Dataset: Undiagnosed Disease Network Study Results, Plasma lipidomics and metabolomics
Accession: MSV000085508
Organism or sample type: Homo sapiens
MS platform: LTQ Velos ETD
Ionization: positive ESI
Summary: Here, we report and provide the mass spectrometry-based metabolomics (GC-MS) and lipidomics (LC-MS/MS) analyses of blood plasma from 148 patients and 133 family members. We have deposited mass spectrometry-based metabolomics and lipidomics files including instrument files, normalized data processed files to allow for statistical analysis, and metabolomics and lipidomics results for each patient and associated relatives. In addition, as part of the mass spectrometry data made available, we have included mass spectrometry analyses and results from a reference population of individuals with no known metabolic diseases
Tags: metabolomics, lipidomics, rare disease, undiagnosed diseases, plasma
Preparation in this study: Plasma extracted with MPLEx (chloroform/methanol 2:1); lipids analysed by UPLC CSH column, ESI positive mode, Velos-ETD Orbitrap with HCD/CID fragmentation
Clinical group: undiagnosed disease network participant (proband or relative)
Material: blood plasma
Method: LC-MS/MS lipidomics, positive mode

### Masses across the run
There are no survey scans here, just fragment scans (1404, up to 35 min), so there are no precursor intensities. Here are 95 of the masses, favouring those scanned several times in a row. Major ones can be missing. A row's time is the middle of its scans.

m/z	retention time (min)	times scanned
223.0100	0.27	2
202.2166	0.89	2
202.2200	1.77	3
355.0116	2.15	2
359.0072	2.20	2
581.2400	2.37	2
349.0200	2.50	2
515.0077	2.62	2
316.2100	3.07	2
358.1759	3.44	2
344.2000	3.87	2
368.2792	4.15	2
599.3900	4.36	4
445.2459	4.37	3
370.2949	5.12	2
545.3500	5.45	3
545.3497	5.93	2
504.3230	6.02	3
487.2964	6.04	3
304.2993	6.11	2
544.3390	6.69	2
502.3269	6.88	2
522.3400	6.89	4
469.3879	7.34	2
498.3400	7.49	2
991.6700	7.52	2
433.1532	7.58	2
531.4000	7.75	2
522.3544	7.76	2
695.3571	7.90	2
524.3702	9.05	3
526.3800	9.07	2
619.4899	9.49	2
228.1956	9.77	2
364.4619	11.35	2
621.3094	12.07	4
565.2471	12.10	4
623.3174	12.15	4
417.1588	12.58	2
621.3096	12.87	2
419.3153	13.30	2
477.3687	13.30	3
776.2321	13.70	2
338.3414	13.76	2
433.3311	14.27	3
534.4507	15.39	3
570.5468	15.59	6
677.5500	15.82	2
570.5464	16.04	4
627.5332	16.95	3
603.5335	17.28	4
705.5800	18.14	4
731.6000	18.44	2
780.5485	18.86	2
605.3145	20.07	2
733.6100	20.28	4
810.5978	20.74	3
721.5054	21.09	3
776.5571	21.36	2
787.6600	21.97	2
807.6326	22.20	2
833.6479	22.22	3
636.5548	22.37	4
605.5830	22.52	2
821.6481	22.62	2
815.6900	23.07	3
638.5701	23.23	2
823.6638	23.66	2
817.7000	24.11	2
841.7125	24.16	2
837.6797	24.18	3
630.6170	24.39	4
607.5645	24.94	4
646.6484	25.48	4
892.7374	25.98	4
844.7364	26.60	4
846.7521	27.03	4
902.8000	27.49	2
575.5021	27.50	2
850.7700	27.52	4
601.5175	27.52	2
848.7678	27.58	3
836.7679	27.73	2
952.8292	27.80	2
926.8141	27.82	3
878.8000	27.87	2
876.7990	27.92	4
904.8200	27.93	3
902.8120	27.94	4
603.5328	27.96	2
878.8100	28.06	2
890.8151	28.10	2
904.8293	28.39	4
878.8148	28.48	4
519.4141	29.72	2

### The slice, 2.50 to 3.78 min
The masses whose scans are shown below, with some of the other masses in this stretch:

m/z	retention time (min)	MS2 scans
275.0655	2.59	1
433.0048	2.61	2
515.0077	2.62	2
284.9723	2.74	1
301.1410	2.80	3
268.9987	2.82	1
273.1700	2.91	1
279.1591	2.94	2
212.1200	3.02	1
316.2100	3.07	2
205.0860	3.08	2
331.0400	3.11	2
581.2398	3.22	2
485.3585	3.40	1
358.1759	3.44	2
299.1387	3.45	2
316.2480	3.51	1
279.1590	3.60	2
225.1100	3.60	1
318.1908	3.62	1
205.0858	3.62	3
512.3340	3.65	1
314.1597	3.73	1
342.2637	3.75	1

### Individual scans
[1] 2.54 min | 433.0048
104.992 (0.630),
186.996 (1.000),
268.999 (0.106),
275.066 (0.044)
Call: Probably not a sample metabolite as such: salt cluster ion, C10H15O10Na6+. (p = 0.87)

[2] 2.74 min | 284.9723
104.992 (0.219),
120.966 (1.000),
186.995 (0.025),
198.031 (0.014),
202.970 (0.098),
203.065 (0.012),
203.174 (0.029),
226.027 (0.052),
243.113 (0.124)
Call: Reads as inorganic or metal-containing ion. (p = 0.80)

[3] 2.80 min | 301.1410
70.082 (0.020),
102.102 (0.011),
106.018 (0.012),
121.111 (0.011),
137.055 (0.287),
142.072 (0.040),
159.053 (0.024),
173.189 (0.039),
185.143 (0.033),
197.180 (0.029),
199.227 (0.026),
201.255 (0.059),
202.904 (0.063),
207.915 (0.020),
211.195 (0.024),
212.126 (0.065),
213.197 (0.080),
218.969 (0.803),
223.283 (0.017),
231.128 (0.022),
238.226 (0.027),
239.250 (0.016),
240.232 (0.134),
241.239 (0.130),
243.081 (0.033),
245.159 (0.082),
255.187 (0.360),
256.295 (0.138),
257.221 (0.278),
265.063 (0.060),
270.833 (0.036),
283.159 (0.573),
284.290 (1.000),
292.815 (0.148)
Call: Ion formula probably C16H22NaO4+. A better scan would help confirm this. Much of the strong signal is not assigned to this ion.

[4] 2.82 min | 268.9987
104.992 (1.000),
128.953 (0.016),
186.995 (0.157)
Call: Probably not a sample metabolite as such: salt cluster ion, C6H9O6Na4+. A better scan would help confirm this. (p = 0.94)

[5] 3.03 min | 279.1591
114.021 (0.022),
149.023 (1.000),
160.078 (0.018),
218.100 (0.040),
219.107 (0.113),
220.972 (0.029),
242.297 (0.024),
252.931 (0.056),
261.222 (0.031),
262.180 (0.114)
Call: C16H23O4+; most likely C16H22O4 as [M+H]+. No structure assigned. (p = 0.72). Class: Benzene and substituted derivatives. A better scan would help confirm this.
Candidates for C16H22O4 [M+H]+, with the chance of each:
0.29 Dibutyl phthalate, CCCCOC(=O)c1ccccc1C(=O)OCCCC
0.05 Diisobutyl phthalate, CC(C)COC(=O)c1ccccc1C(=O)OCC(C)C
0.05 Octyl hydrogen phthalate, CCCCCCCCOC(=O)c1ccccc1C(=O)O
0.61 not listed
Assigned peaks:
149.023 C8H5O3+

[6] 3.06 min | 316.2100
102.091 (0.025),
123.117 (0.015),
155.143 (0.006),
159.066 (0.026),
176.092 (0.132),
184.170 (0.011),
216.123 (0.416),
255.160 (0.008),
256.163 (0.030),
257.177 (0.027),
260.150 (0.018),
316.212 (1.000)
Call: C16H30NO5+; most likely C16H29NO5 as [M+H]+. No structure assigned. (p = 0.77).
Candidates for C16H29NO5 [M+H]+, with the chance of each:
0.37 COC(=O)CCC(=O)OCCN1C(C)(C)CC(O)CC1(C)C
0.17 C=C(CC(=O)OC)OOCCN1C(C)(C)CC(O)CC1(C)C
0.46 not listed
Assigned peaks:
102.091 C5H12NO+
159.066 C7H11O4+
176.092 C7H14NO4+
216.123 C10H18NO4+
260.150 C12H22NO5+ (C4H8 lost)
316.212 precursor

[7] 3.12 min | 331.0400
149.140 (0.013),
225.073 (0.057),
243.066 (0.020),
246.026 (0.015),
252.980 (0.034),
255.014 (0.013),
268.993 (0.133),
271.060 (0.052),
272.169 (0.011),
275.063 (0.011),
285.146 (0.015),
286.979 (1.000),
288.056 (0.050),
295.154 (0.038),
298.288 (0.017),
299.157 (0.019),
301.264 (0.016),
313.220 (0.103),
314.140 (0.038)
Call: Ranked ion formulas (unconfirmed): C11H11N2O10+, score 0.22.

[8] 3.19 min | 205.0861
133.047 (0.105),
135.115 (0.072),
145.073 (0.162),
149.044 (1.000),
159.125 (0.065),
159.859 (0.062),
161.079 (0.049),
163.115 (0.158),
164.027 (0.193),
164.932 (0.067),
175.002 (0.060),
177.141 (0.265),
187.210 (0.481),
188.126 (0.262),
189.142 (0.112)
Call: Ion formula probably C12H13O3+. A better scan would help confirm this. Much of the strong signal is not assigned to this ion.

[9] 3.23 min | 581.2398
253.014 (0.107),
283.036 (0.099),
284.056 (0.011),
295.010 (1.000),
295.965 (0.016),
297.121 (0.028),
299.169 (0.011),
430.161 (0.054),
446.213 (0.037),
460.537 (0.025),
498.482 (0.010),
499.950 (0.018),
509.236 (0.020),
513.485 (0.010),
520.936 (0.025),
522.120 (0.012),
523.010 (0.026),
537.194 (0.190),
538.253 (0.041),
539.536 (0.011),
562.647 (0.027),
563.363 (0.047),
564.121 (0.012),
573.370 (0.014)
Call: Ion formula probably C33H33N4O6+. A better scan would help confirm this. (p = 0.73)

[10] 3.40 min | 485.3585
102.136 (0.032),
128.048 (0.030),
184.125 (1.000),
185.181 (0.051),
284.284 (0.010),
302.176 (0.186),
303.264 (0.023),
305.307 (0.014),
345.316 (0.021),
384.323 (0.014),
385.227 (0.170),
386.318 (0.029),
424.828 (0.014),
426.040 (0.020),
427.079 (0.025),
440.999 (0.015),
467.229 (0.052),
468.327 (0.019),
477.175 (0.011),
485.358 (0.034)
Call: Ion formula probably C26H49N2O6+. A better scan would help confirm this. (p = 0.52).
Candidates for C26H48N2O6 [M+H]+, with the chance of each:
0.22 CC1(C)CC(OC(=O)CCC(=O)OC2CC(C)(C)N(CCO)C(C)(C)C2)CC(C)(C)N1CCO
0.78 not listed
Assigned peaks:
184.125 C14H16+•
485.358 precursor

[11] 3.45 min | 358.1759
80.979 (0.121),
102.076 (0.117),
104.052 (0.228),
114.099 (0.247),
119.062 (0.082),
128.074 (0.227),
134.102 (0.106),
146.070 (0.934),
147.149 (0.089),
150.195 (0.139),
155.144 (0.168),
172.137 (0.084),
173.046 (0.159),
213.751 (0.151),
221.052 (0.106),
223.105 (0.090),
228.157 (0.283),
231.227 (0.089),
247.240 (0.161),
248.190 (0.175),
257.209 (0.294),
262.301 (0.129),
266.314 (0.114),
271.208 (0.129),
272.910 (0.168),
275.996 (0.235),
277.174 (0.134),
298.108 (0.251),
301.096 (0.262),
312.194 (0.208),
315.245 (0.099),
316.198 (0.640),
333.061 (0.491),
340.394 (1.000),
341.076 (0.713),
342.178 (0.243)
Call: Small ions: 155.144 C10H19O+, 147.149 C7H19N2O+.

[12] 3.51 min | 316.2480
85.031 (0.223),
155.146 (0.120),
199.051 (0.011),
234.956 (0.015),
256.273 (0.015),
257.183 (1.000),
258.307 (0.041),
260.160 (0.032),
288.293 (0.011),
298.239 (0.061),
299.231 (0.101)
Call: Ion formula probably C17H34NO4+. Much of the strong signal is not assigned to this ion.

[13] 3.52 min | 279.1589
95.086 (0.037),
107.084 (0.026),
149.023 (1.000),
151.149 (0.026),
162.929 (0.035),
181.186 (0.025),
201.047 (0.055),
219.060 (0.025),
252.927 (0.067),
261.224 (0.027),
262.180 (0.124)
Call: C16H23O4+; most likely C16H22O4 as [M+H]+. No structure assigned. (p = 0.91). Class: Benzene and substituted derivatives. A better scan would help confirm this.
Assigned peaks:
149.023 C8H5O3+

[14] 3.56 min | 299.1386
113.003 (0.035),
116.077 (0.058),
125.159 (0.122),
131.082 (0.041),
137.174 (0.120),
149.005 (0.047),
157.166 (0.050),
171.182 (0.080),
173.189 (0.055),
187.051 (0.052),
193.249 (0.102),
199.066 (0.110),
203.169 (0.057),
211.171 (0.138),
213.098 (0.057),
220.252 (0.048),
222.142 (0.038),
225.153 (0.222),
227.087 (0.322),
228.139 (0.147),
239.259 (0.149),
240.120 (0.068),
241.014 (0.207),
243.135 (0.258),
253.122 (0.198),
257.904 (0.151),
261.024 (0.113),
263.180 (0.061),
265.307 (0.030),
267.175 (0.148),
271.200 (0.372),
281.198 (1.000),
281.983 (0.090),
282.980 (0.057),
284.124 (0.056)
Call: Ion formula probably C17H19N2O3+. A better scan would help confirm this. Much of the strong signal is not assigned to this ion.

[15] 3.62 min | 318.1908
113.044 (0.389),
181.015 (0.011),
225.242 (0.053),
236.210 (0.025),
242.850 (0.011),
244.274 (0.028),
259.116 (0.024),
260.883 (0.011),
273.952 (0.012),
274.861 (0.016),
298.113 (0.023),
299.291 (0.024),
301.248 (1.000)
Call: Ion formula probably C15H28NO6+. A better scan would help confirm this. Much of the strong signal is not assigned to this ion.

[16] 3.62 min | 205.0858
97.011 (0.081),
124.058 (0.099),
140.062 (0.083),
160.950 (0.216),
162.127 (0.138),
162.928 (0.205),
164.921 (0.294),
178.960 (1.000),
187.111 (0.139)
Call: Reads as inorganic or metal-containing ion. (p = 0.80)

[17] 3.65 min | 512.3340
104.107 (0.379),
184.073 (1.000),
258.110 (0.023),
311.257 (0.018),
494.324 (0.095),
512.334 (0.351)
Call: Tentatively the lipid LPC 16:0;O (C24H50NO8P, [M+H]+). (p = 0.99).
Assigned peaks:
104.107 C5H14NO+
184.073 C5H15NO4P+
494.324 C24H49NO7P+ (H2O lost)
512.334 precursor

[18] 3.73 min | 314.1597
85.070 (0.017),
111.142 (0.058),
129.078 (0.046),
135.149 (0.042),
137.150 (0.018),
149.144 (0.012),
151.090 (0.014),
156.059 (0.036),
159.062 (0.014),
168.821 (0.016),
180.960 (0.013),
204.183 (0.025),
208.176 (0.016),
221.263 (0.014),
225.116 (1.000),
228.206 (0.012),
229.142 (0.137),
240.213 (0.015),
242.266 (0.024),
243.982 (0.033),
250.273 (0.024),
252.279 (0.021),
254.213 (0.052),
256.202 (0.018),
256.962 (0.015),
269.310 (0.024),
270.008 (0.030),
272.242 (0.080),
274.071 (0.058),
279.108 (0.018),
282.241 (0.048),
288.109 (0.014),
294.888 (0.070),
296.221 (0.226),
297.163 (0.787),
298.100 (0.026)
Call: Ion formula probably C15H24NO6+. A better scan would help confirm this.

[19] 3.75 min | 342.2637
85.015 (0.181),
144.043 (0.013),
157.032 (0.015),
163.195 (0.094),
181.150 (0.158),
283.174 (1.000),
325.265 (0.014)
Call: Ion formula probably C19H36NO4+. A better scan would help confirm this. Much of the strong signal is not assigned to this ion.

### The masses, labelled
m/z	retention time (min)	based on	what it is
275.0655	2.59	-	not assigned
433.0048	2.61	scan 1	probably a salt cluster ion
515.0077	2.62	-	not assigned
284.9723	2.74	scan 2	probably an inorganic or metal-containing ion
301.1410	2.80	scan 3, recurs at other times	tentatively C16H22NaO4+ (the spectrum may be mixed) (perhaps background, or a peak's tail)
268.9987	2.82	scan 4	probably a salt cluster ion
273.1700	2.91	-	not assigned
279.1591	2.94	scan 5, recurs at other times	probably C16H22O4 [M+H]+ (perhaps background, or a peak's tail)
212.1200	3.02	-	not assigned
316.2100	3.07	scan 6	probably C16H29NO5 [M+H]+
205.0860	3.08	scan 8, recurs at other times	tentatively C12H13O3+ (the spectrum may be mixed) (perhaps background, or a peak's tail)
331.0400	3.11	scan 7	not assigned
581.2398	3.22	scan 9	tentatively C33H33N4O6+
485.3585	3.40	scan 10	tentatively C26H49N2O6+
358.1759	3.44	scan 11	not assigned
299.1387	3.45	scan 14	tentatively C17H19N2O3+ (the spectrum may be mixed)
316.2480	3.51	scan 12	tentatively C17H34NO4+ (the spectrum may be mixed)
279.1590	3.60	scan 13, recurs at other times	probably C16H22O4 [M+H]+ (perhaps background, or a peak's tail)
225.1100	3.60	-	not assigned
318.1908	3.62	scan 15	tentatively C15H28NO6+ (the spectrum may be mixed)
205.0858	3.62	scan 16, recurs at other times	probably an inorganic or metal-containing ion (perhaps background, or a peak's tail)
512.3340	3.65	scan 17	tentatively LPC 16:0;O, C24H50NO8P [M+H]+
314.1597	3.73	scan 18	tentatively C15H24NO6+
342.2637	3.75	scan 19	tentatively C19H36NO4+ (the spectrum may be mixed)